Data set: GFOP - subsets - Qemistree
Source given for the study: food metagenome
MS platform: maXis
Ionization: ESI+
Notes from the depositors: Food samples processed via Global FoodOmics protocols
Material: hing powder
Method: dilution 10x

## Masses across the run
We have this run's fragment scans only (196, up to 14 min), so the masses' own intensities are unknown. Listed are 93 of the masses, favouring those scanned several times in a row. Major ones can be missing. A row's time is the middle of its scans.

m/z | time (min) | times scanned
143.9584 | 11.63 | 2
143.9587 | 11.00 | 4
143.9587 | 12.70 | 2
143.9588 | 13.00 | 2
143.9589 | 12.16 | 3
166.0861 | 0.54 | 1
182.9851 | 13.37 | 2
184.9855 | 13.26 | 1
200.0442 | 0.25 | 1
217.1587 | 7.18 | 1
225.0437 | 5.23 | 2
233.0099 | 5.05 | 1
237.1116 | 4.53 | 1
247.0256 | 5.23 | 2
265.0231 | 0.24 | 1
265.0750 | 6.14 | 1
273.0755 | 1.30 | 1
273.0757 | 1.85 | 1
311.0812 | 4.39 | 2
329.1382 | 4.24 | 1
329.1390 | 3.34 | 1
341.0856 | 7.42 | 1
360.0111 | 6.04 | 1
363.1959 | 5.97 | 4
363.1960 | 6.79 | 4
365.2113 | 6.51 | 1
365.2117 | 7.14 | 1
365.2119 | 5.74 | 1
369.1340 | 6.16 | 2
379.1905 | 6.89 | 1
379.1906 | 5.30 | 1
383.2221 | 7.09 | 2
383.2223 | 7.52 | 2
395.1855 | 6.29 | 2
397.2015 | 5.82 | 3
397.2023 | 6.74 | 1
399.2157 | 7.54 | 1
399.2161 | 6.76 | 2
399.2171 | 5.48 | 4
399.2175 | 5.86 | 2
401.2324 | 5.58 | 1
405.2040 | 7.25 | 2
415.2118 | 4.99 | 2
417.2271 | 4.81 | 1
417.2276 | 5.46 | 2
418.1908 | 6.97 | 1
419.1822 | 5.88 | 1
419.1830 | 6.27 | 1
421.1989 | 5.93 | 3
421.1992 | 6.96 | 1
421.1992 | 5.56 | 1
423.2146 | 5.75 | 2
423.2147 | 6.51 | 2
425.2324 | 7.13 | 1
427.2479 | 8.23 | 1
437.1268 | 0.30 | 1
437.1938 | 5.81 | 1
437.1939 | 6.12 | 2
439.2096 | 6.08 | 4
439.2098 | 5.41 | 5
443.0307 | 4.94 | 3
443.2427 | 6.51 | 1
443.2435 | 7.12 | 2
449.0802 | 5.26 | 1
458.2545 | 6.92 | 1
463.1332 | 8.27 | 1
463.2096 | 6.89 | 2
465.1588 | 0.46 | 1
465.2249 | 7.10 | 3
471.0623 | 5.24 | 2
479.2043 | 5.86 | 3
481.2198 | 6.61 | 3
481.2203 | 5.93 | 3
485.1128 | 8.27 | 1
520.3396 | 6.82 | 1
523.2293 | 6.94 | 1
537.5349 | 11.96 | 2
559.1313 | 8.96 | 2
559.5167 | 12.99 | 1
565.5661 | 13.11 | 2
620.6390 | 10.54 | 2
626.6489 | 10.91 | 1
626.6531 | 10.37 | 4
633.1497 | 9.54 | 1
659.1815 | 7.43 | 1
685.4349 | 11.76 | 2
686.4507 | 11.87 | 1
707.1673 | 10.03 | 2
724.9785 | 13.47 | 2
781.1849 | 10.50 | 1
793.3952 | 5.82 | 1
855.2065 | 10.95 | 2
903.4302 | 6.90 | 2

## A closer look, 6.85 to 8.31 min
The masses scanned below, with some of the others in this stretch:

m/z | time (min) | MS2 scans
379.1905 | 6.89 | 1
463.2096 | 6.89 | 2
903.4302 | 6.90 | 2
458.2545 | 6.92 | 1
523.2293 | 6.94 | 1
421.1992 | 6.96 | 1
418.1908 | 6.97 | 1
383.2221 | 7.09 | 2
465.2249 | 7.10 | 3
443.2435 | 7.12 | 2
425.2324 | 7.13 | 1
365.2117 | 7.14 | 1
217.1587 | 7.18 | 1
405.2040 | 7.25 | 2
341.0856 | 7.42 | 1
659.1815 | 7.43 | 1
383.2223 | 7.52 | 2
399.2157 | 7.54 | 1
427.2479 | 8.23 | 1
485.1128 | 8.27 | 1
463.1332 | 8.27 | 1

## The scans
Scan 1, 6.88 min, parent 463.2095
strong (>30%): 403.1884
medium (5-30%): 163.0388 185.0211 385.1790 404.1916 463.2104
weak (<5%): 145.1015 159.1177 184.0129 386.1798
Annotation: Ion C26H32NaO6+, likely [M+Na]+ of C26H32O6; structure open.
Peaks:
463.2104 C26H32NaO6+ (precursor)
403.1884 C24H28NaO4+ (C2H4O2 lost)
185.0211 C9H6NaO3+

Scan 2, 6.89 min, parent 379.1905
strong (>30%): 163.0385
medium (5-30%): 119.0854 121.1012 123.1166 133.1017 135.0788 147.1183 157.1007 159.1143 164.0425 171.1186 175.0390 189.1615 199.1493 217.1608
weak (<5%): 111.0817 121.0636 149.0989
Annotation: Ion formula C24H27O4+; adduct and structure open.
Peaks:
199.1493 C15H19+
175.0390 C10H7O3+
157.1007 C12H13+
133.1017 C10H13+
123.1166 C9H15+
121.1012 C9H13+
119.0854 C9H11+
Chance of each structure for C24H28O5 [M+H-H2O]+:
ferocaulidin, CC1=CC(=O)C2C(C)(C)C(O)CCC2(C)C1COc1ccc2ccc(=O)oc2c1 (0.28)
C=C(C)C1CC=C(C)C(COc2ccc3ccc(=O)oc3c2)C1(C)CCC(=O)O (0.03)
none of these (0.69)

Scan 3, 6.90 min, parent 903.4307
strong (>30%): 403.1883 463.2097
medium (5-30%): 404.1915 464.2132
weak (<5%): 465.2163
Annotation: Comes out with scan 1, and the two masses fit one molecule, C26H32O6, as [M+Na]+ there and [2M+Na]+ here. The ion is then C52H64NaO12+.

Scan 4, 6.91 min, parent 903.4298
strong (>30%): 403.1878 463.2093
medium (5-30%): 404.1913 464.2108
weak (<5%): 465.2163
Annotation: Appears at about the same time as scan 1, and together they fit one molecule, C26H32O6, as [M+Na]+ there and [2M+Na]+ here. The ion is then C52H64NaO12+.

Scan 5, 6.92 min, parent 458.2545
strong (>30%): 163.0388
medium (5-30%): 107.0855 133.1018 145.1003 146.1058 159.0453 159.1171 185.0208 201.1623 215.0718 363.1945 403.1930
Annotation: Appears at about the same time as scan 1, and together they fit one molecule, C26H32O6, as [M+Na]+ there and [M+NH4]+ here. The ion is then C26H36NO6+.
Peaks:
363.1945 C24H27O3+
215.0718 C16H9N+•
159.1171 C12H15+
145.1003 C11H13+
133.1018 C10H13+
107.0855 C8H11+

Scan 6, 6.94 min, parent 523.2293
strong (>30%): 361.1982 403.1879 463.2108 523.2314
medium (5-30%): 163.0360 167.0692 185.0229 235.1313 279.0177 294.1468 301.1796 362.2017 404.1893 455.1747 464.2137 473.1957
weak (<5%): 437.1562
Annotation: Ion C28H36NaO8+, likely [M+Na]+ of C28H36O8; structure open.
Peaks:
523.2314 C28H36NaO8+ (precursor)
437.1562 C23H26NaO7+ (C5H10O lost)
361.1982 C19H30NaO5+
301.1796 C19H25O3+
294.1468 C16H22O5+•
167.0692 C9H11O3+

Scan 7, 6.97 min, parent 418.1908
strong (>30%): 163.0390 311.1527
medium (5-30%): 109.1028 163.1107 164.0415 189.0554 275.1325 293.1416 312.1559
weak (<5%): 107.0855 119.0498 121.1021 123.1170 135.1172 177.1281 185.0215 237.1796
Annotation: Not annotated.

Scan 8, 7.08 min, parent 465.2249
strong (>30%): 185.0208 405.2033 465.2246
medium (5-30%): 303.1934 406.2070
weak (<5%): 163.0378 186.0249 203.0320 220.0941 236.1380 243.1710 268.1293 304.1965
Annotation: Ion C26H34NaO6+, likely [M+Na]+ of C26H34O6; structure open. Likely class: Prenol lipids.
Peaks:
465.2246 C26H34NaO6+ (precursor)
405.2033 C24H30NaO4+ (C2H4O2 lost)
243.1710 C15H24NaO+
203.0320 C9H8NaO4+
185.0208 C9H6NaO3+

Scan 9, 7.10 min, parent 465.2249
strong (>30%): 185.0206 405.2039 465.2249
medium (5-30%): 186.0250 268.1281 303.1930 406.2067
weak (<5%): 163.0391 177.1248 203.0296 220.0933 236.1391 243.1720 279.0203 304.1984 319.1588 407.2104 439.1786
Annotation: Ion C26H34NaO6+, likely [M+Na]+ of C26H34O6; structure open. Likely class: Prenol lipids.
Peaks:
465.2249 C26H34NaO6+ (precursor)
405.2039 C24H30NaO4+ (C2H4O2 lost)
303.1930 C17H28NaO3+
243.1720 C15H24NaO+
185.0206 C9H6NaO3+
177.1248 C10H18NaO+

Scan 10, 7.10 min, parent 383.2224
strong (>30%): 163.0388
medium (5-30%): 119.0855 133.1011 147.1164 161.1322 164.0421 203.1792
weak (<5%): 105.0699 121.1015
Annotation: Level 2: 7-[(6-hydroxy-5,5,8a-trimethyl-2-methylidene-3,4,4a,6,7,8-hexahydro-1H-naphthalen-1-yl)methoxy]chromen-2-one | C24H30O4 | [M+H]+ | C=C1CCC2C(C)(C)C(O)CCC2(C)C1COc1ccc2ccc(=O)oc2c1.
Peaks:
203.1792 C15H23+
161.1322 C12H17+
147.1164 C11H15+
133.1011 C10H13+
121.1015 C9H13+
119.0855 C9H11+
105.0699 C8H9+

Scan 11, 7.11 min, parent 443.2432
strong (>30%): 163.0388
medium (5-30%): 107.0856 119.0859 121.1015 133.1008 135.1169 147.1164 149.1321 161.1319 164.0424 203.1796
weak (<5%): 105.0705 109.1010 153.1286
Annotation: Elutes with scan 8, and together they fit one molecule, C26H34O6, as [M+Na]+ there and [M+H]+ here. C26H34O6, seen as [M+H]+. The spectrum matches 3-O-Acetylepisamarcandin, CC(=O)OC1CCC2(C)C(COc3ccc4ccc(=O)oc4c3)C(C)(O)CCC2C1(C)C (MSI level 2).
Peaks:
203.1796 C15H23+
161.1319 C12H17+
147.1164 C11H15+
135.1169 C10H15+
133.1008 C10H13+
121.1015 C9H13+
119.0859 C9H11+
109.1010 C8H13+
107.0856 C8H11+
105.0705 C8H9+

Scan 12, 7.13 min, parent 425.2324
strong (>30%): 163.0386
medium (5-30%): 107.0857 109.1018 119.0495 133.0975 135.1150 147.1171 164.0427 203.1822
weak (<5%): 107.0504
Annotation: Ion C26H33O5+, likely [M+H]+ of C26H32O5; structure open. Likely class: Prenol lipids.
Peaks:
147.1171 C11H15+
119.0495 C8H7O+
109.1018 C8H13+
107.0857 C8H11+
Chance of each structure for C26H32O5 [M+H]+:
CC(=O)OC1CCC(C)=C(CCC(C)=CCOc2ccc3ccc(=O)oc3c2)C1(C)C (0.19)
C=C1CCC2C(C)(C)C(OC(C)=O)CCC2(C)C1COc1ccc2ccc(=O)oc2c1 (0.16)
C=C1CCC2C(C)(C)C(OC(C)=O)CCC2(C)C1COc1ccc2oc(=O)ccc2c1 (0.03)
none of these (0.62)

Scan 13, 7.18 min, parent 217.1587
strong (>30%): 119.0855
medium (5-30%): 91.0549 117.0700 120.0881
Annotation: Ion formula C15H21O+; adduct and structure open. Likely class: Prenol lipids.
Peaks:
119.0855 C9H11+ (C6H10O lost)
117.0700 C9H9+
91.0549 C7H7+

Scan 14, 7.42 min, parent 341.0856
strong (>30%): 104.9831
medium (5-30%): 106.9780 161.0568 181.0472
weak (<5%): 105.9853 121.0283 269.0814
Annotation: Best ion formula, uncertain: C14H22NaO4S2+.
Peaks:
181.0472 C7H10NaO4+
161.0568 C8H10NaO2+
121.0283 C7H5O2+
104.9831 C3H5S2+

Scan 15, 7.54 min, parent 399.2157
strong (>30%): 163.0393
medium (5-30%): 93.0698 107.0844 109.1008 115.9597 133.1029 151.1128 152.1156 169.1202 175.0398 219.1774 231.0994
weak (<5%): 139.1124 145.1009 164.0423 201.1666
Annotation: Small ions: 109.1008 C8H13+, 93.0698 C7H9+. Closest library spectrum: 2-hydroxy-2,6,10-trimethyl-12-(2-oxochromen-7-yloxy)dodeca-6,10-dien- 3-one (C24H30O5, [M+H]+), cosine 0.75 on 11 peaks; too weak to name it.

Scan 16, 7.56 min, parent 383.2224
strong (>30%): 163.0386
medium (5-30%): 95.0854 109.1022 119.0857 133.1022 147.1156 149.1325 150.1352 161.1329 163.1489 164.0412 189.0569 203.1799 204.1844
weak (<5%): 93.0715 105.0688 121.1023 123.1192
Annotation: [M+H]+ of C24H30O4. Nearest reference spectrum 7-[(6-hydroxy-5,5,8a-trimethyl-2-methylidene-3,4,4a,6,7,8-hexahydro-1H-naphthalen-1-yl)methoxy]chromen-2-one, C1(C)(C)C(O)CCC2(C)C(COc3ccc4ccc(=O)oc4c3)C(=C)CCC12; the fit is partial, so an isomer is as likely. The isomer 7-[(6-hydroxy-2,5,5,8a-tetramethyl-1,4,4a,6,7,8-hexahydronaphthalen-1-yl)methoxy]chromen-2-one (CC1=CCC2C(C)(C)C(O)CCC2(C)C1COc1ccc2ccc(=O)oc2c1) fits about as well. Compound class: Phenylpropanoids and polyketides / Coumarins and derivatives.
Peaks:
203.1799 C15H23+
163.1489 C12H19+
161.1329 C12H17+
119.0857 C9H11+
109.1022 C8H13+
105.0688 C8H9+
95.0854 C7H11+

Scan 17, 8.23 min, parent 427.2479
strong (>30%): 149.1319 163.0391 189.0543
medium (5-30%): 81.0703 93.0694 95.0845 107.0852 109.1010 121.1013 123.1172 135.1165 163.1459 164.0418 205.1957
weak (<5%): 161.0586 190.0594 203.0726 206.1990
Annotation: Ion C26H35O5+, likely [M+H]+ of C26H34O5; structure open.
Peaks:
205.1957 C15H25+
189.0543 C11H9O3+
149.1319 C11H17+
135.1165 C10H15+
123.1172 C9H15+
121.1013 C9H13+
109.1010 C8H13+
107.0852 C8H11+
95.0845 C7H11+
93.0694 C7H9+
81.0703 C6H9+

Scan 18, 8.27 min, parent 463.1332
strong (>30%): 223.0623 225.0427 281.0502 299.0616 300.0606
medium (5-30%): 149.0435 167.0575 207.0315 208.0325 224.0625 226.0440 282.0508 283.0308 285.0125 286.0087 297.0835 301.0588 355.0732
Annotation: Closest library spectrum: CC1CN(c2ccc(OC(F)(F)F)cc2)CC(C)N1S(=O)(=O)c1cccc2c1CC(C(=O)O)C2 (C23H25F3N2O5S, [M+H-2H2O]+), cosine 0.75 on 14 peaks; too weak to name it.

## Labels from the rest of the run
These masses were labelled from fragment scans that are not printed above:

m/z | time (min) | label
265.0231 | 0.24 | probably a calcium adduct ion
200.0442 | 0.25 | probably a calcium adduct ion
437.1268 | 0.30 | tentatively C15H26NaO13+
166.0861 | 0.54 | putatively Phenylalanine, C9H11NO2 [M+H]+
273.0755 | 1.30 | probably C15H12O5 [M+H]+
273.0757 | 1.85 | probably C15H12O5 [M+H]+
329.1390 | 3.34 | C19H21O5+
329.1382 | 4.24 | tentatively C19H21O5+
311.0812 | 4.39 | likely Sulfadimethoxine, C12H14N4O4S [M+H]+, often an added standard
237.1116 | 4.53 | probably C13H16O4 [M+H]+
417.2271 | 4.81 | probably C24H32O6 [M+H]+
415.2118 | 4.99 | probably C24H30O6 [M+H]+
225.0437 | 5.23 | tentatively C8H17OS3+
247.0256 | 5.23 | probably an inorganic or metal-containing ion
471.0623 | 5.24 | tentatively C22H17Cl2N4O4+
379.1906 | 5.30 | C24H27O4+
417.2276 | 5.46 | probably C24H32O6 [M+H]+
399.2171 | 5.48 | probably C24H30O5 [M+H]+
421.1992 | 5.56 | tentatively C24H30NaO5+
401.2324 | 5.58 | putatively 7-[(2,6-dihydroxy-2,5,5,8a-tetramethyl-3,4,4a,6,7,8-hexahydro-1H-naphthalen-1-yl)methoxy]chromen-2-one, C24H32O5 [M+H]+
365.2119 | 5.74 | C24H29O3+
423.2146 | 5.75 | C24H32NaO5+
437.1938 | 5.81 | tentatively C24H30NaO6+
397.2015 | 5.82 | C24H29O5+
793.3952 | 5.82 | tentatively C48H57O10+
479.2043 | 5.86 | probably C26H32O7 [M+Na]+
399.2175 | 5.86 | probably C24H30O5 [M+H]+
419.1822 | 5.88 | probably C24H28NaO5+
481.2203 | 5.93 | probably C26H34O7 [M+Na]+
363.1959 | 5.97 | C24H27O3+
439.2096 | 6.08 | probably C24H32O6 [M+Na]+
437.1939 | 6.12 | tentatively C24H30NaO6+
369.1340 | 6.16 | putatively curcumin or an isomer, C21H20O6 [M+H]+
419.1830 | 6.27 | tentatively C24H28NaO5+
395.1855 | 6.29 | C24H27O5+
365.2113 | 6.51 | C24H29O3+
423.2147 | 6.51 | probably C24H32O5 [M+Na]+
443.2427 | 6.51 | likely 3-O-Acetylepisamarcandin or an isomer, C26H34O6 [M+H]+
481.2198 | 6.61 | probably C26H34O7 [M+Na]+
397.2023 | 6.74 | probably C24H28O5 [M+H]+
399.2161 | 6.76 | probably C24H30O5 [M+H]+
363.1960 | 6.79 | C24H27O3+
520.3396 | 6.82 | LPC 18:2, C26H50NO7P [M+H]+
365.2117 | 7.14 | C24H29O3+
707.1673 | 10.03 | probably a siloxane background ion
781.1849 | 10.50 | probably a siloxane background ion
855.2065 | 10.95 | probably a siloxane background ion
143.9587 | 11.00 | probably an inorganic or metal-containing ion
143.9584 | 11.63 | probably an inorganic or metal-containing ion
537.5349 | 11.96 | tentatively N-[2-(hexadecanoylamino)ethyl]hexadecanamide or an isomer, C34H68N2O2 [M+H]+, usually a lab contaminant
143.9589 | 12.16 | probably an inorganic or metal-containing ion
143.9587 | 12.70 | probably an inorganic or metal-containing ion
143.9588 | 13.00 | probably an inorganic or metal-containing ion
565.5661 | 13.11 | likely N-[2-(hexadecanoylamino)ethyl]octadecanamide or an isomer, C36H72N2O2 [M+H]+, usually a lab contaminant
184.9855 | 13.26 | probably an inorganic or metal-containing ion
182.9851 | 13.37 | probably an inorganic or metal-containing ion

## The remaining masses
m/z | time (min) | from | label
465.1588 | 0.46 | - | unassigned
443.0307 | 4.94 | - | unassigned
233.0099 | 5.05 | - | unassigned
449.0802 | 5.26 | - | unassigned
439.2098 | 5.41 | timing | probably [M+Na]+ of the molecule that gives 417.2276 (C24H32O6)
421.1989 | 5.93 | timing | probably [M+Na]+ of the molecule that gives 399.2175 (C24H30O5)
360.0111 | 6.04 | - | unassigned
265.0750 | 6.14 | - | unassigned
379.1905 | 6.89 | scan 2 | C24H27O4+
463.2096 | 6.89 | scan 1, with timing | probably [M+Na]+ of the molecule that gives 458.2545 (C26H32O6)
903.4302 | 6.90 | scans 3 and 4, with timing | probably [2M+Na]+ of the molecule that gives 458.2545 (C26H32O6)
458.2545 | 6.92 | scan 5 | probably C26H32O6 [M+NH4]+
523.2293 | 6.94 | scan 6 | probably C28H36O8 [M+Na]+
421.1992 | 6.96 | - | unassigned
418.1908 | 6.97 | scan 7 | unassigned
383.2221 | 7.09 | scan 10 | putatively 7-[(6-hydroxy-5,5,8a-trimethyl-2-methylidene-3,4,4a,6,7,8-hexahydro-1H-naphthalen-1-yl)methoxy]chromen-2-one, C24H30O4 [M+H]+
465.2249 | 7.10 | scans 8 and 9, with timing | probably [M+Na]+ of the molecule that gives 443.2435 (putatively 3-O-Acetylepisamarcandin)
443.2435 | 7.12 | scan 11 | putatively 3-O-Acetylepisamarcandin, C26H34O6 [M+H]+
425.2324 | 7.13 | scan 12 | probably C26H32O5 [M+H]+
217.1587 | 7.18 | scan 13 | C15H21O+
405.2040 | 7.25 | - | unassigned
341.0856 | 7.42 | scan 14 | tentatively C14H22NaO4S2+
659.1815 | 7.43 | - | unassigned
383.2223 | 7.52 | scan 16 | tentatively 7-[(6-hydroxy-5,5,8a-trimethyl-2-methylidene-3,4,4a,6,7,8-hexahydro-1H-naphthalen-1-yl)methoxy]chromen-2-one or an isomer, C24H30O4 [M+H]+
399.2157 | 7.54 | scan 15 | unassigned
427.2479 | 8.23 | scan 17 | probably C26H34O5 [M+H]+
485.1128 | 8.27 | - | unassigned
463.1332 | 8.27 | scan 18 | unassigned
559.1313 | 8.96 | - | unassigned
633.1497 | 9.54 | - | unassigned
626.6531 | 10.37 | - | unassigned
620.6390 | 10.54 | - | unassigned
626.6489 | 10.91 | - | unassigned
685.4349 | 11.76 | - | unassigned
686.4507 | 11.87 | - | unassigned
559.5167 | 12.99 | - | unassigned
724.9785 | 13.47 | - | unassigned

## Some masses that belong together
- At 5.46 min, 2 masses probably come from one molecule, C24H32O6: 417.2276 [M+H]+ and 439.2098 [M+Na]+.
- At 5.86 min, 2 masses probably come from one molecule, C24H30O5: 399.2175 [M+H]+ and 421.1989 [M+Na]+.
- At 6.92 min, 3 masses probably come from one molecule, C26H32O6: 458.2545 [M+NH4]+, 463.2096 [M+Na]+ and 903.4302 [2M+Na]+.
- At 7.12 min, 2 masses probably come from one molecule, putatively 3-O-Acetylepisamarcandin (C26H34O6): 443.2435 [M+H]+ and 465.2249 [M+Na]+.